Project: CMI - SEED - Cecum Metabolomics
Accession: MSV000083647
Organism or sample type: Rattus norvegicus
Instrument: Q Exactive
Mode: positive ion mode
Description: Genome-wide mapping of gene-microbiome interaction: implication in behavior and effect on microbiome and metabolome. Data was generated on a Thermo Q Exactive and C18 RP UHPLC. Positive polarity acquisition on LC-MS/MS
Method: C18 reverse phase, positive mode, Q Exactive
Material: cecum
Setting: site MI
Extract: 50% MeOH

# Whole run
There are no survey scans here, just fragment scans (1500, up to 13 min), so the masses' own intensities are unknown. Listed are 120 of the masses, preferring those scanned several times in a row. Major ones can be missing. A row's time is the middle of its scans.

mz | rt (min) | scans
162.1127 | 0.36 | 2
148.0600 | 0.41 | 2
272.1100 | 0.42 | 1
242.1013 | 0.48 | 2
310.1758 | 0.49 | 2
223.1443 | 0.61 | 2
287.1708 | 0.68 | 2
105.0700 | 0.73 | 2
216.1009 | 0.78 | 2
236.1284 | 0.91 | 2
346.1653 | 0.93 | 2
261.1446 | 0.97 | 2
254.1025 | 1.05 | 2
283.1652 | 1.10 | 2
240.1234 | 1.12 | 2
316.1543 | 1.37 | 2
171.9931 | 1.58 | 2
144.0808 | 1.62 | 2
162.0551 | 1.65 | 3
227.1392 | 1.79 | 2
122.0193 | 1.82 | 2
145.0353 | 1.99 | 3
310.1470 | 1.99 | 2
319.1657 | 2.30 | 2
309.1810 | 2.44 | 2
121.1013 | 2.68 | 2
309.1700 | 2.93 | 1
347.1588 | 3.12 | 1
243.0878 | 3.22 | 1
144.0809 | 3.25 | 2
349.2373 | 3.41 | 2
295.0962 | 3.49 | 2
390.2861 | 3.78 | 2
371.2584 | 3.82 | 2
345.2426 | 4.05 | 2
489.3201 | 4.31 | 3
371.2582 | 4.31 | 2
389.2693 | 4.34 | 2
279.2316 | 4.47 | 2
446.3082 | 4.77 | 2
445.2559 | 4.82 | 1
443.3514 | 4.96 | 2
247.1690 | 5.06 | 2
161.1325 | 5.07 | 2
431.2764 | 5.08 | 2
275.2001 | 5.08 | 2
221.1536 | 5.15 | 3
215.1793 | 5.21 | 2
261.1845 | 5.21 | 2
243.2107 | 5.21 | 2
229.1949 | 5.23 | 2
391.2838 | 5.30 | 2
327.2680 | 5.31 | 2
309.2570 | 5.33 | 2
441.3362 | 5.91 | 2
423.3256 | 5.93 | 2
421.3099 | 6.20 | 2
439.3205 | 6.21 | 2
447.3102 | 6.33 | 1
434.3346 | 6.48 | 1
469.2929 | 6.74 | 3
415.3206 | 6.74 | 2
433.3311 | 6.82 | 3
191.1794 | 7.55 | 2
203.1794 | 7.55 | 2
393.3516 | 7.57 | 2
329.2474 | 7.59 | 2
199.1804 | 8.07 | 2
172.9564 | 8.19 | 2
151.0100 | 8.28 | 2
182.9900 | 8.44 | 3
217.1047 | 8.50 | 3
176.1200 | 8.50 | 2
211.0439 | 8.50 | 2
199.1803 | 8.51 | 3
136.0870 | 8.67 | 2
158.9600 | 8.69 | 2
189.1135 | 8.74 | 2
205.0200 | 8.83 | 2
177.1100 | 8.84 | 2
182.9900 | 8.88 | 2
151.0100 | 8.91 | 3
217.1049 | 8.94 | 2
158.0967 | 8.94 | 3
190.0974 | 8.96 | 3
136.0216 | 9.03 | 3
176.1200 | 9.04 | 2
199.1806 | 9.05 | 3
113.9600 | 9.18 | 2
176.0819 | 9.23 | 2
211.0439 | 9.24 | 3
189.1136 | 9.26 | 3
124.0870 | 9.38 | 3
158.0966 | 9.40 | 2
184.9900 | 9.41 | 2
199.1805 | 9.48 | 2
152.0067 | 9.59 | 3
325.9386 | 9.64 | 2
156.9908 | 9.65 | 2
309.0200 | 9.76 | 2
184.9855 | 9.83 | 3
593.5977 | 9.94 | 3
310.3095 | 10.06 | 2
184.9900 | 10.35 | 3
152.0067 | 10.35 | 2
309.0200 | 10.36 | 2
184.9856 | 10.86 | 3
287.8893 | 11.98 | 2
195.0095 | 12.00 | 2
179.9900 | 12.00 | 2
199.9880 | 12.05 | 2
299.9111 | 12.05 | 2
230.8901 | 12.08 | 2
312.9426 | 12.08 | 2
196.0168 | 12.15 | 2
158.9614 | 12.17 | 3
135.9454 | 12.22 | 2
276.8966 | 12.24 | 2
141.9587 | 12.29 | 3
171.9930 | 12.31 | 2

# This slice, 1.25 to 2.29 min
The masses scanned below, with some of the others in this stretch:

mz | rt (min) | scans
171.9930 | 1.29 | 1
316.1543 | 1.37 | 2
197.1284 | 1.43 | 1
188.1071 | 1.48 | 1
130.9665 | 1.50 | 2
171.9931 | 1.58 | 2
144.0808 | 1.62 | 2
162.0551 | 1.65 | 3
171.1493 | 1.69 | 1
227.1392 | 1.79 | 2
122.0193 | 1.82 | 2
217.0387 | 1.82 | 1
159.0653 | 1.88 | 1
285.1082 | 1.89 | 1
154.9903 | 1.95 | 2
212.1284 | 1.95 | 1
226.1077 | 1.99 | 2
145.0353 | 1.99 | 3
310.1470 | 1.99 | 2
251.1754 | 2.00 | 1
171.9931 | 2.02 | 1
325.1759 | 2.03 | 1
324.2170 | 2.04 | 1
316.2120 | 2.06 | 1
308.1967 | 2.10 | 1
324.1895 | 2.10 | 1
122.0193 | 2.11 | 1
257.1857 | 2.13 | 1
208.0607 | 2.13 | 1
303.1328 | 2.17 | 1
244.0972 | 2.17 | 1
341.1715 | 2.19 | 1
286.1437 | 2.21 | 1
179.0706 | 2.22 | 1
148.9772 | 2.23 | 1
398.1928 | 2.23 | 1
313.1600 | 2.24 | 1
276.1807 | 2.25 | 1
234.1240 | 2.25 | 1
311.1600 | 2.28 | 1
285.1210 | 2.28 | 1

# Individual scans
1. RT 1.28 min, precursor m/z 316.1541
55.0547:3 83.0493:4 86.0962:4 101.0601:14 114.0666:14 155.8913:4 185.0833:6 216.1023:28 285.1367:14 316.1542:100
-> The ion is C18H22NO4+. (p = 0.98).
Peak formulas, by exact mass:
  55.0547: C4H7+
  83.0493: C5H7O+
  86.0962: C5H12N+
  101.0601: C5H9O2+
  185.0833: C12H11NO+•
  216.1023: C13H14NO2+ (loss of C5H8O2)
  285.1367: C17H19NO3+•
  316.1542: C18H22NO4+ precursor

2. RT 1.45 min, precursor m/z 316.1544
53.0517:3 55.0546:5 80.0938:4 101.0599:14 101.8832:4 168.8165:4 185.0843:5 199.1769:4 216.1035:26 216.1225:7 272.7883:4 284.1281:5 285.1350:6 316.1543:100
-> The ion is C18H22NO4+. A better scan would help confirm this.

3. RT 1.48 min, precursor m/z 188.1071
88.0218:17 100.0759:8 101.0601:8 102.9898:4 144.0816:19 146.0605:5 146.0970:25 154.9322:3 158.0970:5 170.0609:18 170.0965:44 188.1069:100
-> The ion is C12H14NO+. (p = 1.00).
Peak formulas, by exact mass:
  100.0759: C5H10NO+ (loss of C7H4)
  144.0816: C10H10N+ (loss of C2H4O)
  146.0605: C9H8NO+ (loss of C3H6)
  146.0970: C10H12N+ (loss of C2H2O)
  158.0970: C11H12N+ (loss of CH2O)
  170.0965: C12H12N+ (loss of H2O)
  188.1069: C12H14NO+ precursor

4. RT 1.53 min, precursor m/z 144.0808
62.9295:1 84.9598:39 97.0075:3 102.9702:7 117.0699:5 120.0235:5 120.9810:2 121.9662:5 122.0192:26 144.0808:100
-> Tentative composition C10H10N+. May be an in-source fragment.

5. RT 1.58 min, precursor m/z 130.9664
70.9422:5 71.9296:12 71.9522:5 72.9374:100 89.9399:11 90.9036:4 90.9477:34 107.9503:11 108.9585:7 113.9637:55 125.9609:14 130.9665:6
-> Reads as inorganic or metal-containing ion. (p = 0.80)

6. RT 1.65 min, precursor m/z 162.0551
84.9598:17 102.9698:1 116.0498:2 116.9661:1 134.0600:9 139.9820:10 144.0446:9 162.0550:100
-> Tentative composition C9H8NO2+.

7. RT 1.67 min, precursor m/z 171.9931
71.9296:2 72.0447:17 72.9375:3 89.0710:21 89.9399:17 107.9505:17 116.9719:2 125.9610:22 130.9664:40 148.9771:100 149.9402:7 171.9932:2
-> Reads as inorganic or metal-containing ion. (p = 0.80)

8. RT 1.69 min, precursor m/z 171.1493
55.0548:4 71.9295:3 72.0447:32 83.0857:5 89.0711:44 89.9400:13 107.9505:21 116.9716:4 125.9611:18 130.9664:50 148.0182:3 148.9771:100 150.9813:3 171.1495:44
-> Tentative composition C9H19N2O+. Much of the strong signal is not assigned to this ion.

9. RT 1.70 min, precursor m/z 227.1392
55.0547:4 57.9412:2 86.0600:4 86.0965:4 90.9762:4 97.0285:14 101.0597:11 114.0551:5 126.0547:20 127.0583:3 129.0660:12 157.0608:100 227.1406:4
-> [M+H]+ of C11H18N2O3; best candidate, uncertain: pentobarbital, CCCC(C)C1(CC)C(=O)NC(=O)NC1=O. (p = 0.62).
Peak formulas, by exact mass:
  86.0965: C5H12N+ (loss of C6H7NO3)
  97.0285: C5H5O2+ (loss of C6H14N2O)
  101.0597: C5H9O2+ (loss of C6H10N2O)
  114.0551: C5H8NO2+ (loss of C6H11NO)
  126.0547: C6H8NO2+ (loss of C5H11NO)
  129.0660: C5H9N2O2+ (loss of C6H10O)
  157.0608: C6H9N2O3+ (loss of C5H10)
  227.1406: C11H19N2O3+ precursor
Ranked candidates for C11H18N2O3 [M+H]+:
  pentobarbital, CCCC(C)C1(CC)C(=O)NC(=O)NC1=O: 0.62
  Amobarbital, CCC1(CCC(C)C)C(=O)N=C(O)NC1=O: 0.14
  5-ethyl-5-pentan-3-yl-1,3-diazinane-2,4,6-trione, CCC(CC)C1(CC)C(=O)NC(=O)NC1=O: 0.08
  none of these: 0.16

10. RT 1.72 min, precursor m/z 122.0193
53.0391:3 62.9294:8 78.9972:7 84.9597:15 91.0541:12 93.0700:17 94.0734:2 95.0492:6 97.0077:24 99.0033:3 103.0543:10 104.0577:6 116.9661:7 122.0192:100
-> No confident match or formula.

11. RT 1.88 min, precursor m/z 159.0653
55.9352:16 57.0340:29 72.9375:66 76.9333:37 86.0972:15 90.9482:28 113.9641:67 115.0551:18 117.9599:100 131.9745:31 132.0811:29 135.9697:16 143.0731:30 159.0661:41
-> Fragments with one fitting formula: 57.0340 C3H5O+.

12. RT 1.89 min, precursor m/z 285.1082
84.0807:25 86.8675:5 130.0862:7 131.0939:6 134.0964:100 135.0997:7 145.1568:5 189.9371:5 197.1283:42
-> Tentative formulas, best first: C12H17N2O6+ 0.69. The first would be C12H16N2O6 as [M+H]+. Assuming C12H17N2O6+: assigned product ions: 197.1283 C10H17N2O2+, 134.0964 C9H12N+, 130.0862 C6H12NO2+, 84.0807 C5H10N+.

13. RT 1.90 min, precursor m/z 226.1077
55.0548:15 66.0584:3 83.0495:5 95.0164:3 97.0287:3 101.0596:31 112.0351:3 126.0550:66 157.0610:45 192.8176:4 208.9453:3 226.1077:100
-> Tentative composition C11H16NO4+. (p = 0.63).
Peak formulas, by exact mass:
  55.0548: C4H7+ (loss of C7H9NO4)
  83.0495: C5H7O+ (loss of C6H9NO3)
  97.0287: C5H5O2+ (loss of C6H11NO2)
  101.0596: C5H9O2+ (loss of C6H7NO2)
  126.0550: C6H8NO2+ (loss of C5H8O2)
  226.1077: C11H16NO4+ precursor
Ranked candidates for C11H15NO4 [M+H]+:
  5-(3-hydroxy-2-methyl-4-oxo-1-pyridinyl)pentanoic acid, Cc1c(O)c(=O)ccn1CCCCC(=O)O: 0.35
  none of these: 0.65

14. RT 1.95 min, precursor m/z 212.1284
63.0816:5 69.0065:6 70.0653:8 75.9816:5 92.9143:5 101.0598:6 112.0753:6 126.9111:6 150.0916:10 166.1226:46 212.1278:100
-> The ion is C11H18NO3+. (p = 0.98).
Peak formulas, by exact mass:
  70.0653: C4H8N+ (loss of C7H10O3)
  101.0598: C5H9O2+ (loss of C6H9NO)
  112.0753: C6H10NO+ (loss of C5H8O2)
  150.0916: C9H12NO+ (loss of C2H6O2)
  166.1226: C10H16NO+ (loss of CH2O2)
  212.1278: C11H18NO3+ precursor

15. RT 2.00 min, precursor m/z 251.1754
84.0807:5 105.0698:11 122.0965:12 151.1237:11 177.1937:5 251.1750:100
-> The ion is C14H23N2O2+. (p = 1.00).
Peak formulas, by exact mass:
  84.0807: C5H10N+ (loss of C9H13NO2)
  105.0698: C8H9+ (loss of C6H14N2O2)
  122.0965: C8H12N+ (loss of C6H11NO2)
  151.1237: C9H15N2+ (loss of C5H8O2)
  251.1750: C14H23N2O2+ precursor
Ranked candidates for C14H22N2O2 [M+H]+:
  NC(CCCCNCCc1ccccc1)C(=O)O: 0.08
  6-amino-2-(2-phenylethylamino)hexanoic acid, NCCCCC(NCCc1ccccc1)C(=O)O: 0.03
  none of these: 0.89

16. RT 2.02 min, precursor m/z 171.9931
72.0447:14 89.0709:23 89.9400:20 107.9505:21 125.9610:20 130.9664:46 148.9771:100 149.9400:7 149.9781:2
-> Reads as inorganic or metal-containing ion. (p = 0.80)

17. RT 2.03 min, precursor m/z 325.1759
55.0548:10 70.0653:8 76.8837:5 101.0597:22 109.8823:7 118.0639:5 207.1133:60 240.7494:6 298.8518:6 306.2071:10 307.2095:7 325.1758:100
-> Tentative composition C16H25N2O5+. A better scan would help confirm this. (p = 0.74).
Peak formulas, by exact mass:
  55.0548: C4H7+
  70.0653: C4H8N+
  101.0597: C5H9O2+
  207.1133: C11H15N2O2+ (loss of C5H10O3)
  325.1758: C16H25N2O5+ precursor
Ranked candidates for C16H24N2O5 [M+H]+:
  COc1ccnc(N(CCCCC(=O)O)C(=O)OC(C)(C)C)c1: 0.15
  none of these: 0.85

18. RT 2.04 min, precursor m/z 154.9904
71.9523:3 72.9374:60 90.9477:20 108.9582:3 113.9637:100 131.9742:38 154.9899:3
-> Reads as inorganic or metal-containing ion. (p = 0.80)

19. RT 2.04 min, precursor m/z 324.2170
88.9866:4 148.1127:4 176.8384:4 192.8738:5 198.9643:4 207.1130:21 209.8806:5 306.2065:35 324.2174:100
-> Tentative composition C18H30NO4+. (p = 0.78).
Peak formulas, by exact mass:
  88.9866: C2HO4+
  148.1127: C10H14N+ (loss of C8H16O4)
  306.2065: C18H28NO3+ (loss of H2O)
  324.2174: C18H30NO4+ precursor
Ranked candidates for C18H29NO4 [M+H]+:
  CCC(O)c1ccc(OCC(O)CN2CCCCC2)c(OC)c1: 0.16
  none of these: 0.84

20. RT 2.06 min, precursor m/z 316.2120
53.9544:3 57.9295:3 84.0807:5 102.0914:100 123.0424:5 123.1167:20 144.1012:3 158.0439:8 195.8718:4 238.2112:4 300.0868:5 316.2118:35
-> Ion C16H30NO5+, likely [M+H]+ of C16H29NO5; structure open. (p = 0.87).
Peak formulas, by exact mass:
  84.0807: C5H10N+
  102.0914: C5H12NO+
  123.1167: C9H15+ (loss of C7H15NO5)
  158.0439: C6H8NO4+ (loss of C10H22O)
  316.2118: C16H30NO5+ precursor
Ranked candidates for C16H29NO5 [M+H]+:
  COC(=O)CCC(=O)OCCN1C(C)(C)CC(O)CC1(C)C: 0.11
  CC1(C)CC(OC(=O)CCCC(=O)O)CC(C)(C)N1CCO (in silico): 0.03
  COC(=O)CCC(=O)OC1CC(C)(C)N(CCO)C(C)(C)C1 (in silico): 0.03
  none of these: 0.83

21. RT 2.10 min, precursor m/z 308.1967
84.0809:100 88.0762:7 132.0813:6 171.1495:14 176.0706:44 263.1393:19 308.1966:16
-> The ion is C16H26N3O3+. (p = 0.98).
Peak formulas, by exact mass:
  84.0809: C5H10N+
  88.0762: C4H10NO+
  132.0813: C9H10N+ (loss of C7H16N2O3)
  171.1495: C9H19N2O+ (loss of C7H7NO2)
  176.0706: C10H10NO2+ (loss of C6H16N2O)
  263.1393: C14H19N2O3+ (loss of C2H7N)
  308.1966: C16H26N3O3+ precursor

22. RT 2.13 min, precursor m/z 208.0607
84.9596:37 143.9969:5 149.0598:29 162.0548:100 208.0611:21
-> Ion C10H10NO4+, likely [M+H]+ of C10H9NO4; structure open. A better scan would help confirm this. (p = 0.85).
Peak formulas, by exact mass:
  149.0598: C9H9O2+ (loss of CHNO2)
  162.0548: C9H8NO2+ (loss of CH2O2)
  208.0611: C10H10NO4+ precursor

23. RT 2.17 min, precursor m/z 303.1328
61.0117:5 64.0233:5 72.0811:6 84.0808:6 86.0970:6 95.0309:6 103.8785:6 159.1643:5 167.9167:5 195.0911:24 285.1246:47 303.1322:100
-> Ion C16H19N2O4+, likely [M+H]+ of C16H18N2O4; structure open. A better scan would help confirm this. (p = 0.77).
Peak formulas, by exact mass:
  72.0811: C4H10N+
  84.0808: C5H10N+
  86.0970: C5H12N+
  195.0911: C13H11N2+ (loss of C3H8O4)
  285.1246: C16H17N2O3+ (loss of H2O)
  303.1322: C16H19N2O4+ precursor
Ranked candidates for C16H18N2O4 [M+H]+:
  Aspergillspin B, OCC(O)C(O)CC(O)c1nccc2c1[nH]c1ccccc12: 0.38
  none of these: 0.62

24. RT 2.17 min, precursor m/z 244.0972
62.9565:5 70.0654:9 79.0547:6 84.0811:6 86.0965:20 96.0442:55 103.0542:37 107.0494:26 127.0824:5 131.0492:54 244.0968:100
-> The ion is C14H14NO3+. (p = 0.94).
Peak formulas, by exact mass:
  70.0654: C4H8N+ (loss of C10H6O3)
  79.0547: C6H7+ (loss of C8H7NO3)
  96.0442: C5H6NO+ (loss of C9H8O2)
  103.0542: C8H7+ (loss of C6H7NO3)
  107.0494: C7H7O+ (loss of C7H7NO2)
  131.0492: C9H7O+ (loss of C5H7NO2)
  244.0968: C14H14NO3+ precursor

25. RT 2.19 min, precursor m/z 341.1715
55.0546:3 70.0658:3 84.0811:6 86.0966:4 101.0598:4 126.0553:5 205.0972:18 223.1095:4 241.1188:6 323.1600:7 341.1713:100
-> Ion C16H25N2O6+, likely [M+H]+ of C16H24N2O6; structure open. (p = 0.74).
Peak formulas, by exact mass:
  55.0546: C4H7+
  70.0658: C4H8N+
  84.0811: C5H10N+
  86.0966: C5H12N+
  101.0598: C5H9O2+
  126.0553: C6H8NO2+
  205.0972: C11H13N2O2+ (loss of C5H12O4)
  241.1188: C11H17N2O4+ (loss of C5H8O2)
  323.1600: C16H23N2O5+ (loss of H2O)
  341.1713: C16H25N2O6+ precursor

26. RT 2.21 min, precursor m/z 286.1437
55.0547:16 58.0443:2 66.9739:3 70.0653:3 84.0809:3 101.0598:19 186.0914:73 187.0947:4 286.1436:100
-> The ion is C17H20NO3+. (p = 1.00).
Peak formulas, by exact mass:
  55.0547: C4H7+
  70.0653: C4H8N+
  84.0809: C5H10N+
  101.0598: C5H9O2+ (loss of C12H11NO)
  186.0914: C12H12NO+ (loss of C5H8O2)
  286.1436: C17H20NO3+ precursor

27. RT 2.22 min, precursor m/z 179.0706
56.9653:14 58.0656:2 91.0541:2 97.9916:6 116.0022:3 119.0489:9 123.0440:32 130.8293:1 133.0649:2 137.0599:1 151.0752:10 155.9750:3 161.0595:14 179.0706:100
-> Ion C10H11O3+, likely [M+H]+ of C10H10O3; structure open. (p = 0.91).
Peak formulas, by exact mass:
  91.0541: C7H7+ (loss of C3H4O3)
  119.0489: C8H7O+ (loss of C2H4O2)
  123.0440: C7H7O2+ (loss of C3H4O)
  133.0649: C9H9O+ (loss of CH2O2)
  137.0599: C8H9O2+ (loss of C2H2O)
  151.0752: C9H11O2+ (loss of CO)
  161.0595: C10H9O2+ (loss of H2O)
  179.0706: C10H11O3+ precursor
Ranked candidates for C10H10O3 [M+H]+:
  5,6-dihydroxy-2-methyl-2,3-dihydroinden-1-one, CC1Cc2cc(O)c(O)cc2C1=O: 0.17
  3-(3,4-dihydroxyphenyl)-2-methylprop-2-enal, CC(C=O)=Cc1ccc(O)c(O)c1: 0.04
  6,7-dihydroxy-3,4-dihydro-2H-naphthalen-1-one, O=C1CCCc2cc(O)c(O)cc21: 0.03
  none of these: 0.76

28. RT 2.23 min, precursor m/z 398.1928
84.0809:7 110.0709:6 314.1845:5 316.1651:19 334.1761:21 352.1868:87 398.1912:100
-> Tentative composition C18H28N3O7+. (p = 0.64).
Peak formulas, by exact mass:
  84.0809: C5H10N+
  110.0709: C5H8N3+
  316.1651: C17H22N3O3+
  334.1761: C17H24N3O4+ (loss of CH2O2 + H2O)
  352.1868: C17H26N3O5+ (loss of CH2O2)
  398.1912: C18H28N3O7+ precursor

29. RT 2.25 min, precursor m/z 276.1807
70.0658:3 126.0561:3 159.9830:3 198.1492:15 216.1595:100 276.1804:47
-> Ion C13H26NO5+, likely [M+H]+ of C13H25NO5; structure open. (p = 0.95).
Peak formulas, by exact mass:
  198.1492: C11H20NO2+ (loss of C2H6O3)
  216.1595: C11H22NO3+ (loss of C2H4O2)
  276.1804: C13H26NO5+ precursor

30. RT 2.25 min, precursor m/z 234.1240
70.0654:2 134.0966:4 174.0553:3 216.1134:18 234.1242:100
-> Ion C12H16N3O2+, likely [M+H]+ of C12H15N3O2; structure open. (p = 0.89).
Peak formulas, by exact mass:
  70.0654: C4H8N+ (loss of C8H8N2O2)
  134.0966: C9H12N+ (loss of C3H4N2O2)
  174.0553: C10H8NO2+ (loss of C2H8N2)
  216.1134: C12H14N3O+ (loss of H2O)
  234.1242: C12H16N3O2+ precursor

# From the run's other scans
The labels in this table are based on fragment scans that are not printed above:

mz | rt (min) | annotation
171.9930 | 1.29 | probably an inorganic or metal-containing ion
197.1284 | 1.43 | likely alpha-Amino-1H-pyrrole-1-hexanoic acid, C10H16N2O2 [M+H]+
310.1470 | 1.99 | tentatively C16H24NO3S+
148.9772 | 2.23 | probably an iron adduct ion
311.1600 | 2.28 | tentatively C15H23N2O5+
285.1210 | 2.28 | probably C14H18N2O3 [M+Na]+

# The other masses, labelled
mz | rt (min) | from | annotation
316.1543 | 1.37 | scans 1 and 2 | C18H22NO4+
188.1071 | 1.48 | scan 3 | C12H14NO+
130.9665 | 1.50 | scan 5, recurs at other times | probably an inorganic or metal-containing ion (perhaps background, or a peak's tail)
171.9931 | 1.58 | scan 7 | probably an inorganic or metal-containing ion
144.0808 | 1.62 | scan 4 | tentatively C10H10N+
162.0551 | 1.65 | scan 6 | tentatively C9H8NO2+
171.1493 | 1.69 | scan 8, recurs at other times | tentatively C9H19N2O+ (the spectrum may be mixed) (perhaps background, or a peak's tail)
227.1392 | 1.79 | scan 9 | tentatively pentobarbital, C11H18N2O3 [M+H]+
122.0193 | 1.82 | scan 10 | unassigned
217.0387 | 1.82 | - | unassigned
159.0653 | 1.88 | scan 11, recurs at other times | unassigned (perhaps background, or a peak's tail)
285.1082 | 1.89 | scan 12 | unassigned
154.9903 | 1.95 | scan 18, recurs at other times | probably an inorganic or metal-containing ion (perhaps background, or a peak's tail)
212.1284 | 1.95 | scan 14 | C11H18NO3+
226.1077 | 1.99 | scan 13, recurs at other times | tentatively C11H16NO4+ (perhaps background, or a peak's tail)
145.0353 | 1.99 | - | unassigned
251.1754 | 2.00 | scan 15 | C14H23N2O2+
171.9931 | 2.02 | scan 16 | probably an inorganic or metal-containing ion
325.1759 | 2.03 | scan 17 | tentatively C16H25N2O5+
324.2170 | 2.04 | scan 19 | tentatively C18H30NO4+
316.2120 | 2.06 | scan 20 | probably C16H29NO5 [M+H]+
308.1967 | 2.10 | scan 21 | C16H26N3O3+
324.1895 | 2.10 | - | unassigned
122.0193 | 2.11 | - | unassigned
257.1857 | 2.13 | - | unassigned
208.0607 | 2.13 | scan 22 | probably C10H9NO4 [M+H]+
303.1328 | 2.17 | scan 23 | probably C16H18N2O4 [M+H]+
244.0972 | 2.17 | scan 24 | C14H14NO3+
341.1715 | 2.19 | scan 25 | probably C16H24N2O6 [M+H]+
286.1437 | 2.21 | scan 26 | C17H20NO3+
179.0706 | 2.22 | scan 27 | probably C10H10O3 [M+H]+
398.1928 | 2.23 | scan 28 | tentatively C18H28N3O7+
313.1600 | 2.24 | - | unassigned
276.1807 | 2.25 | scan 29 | probably C13H25NO5 [M+H]+
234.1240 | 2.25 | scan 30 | probably C12H15N3O2 [M+H]+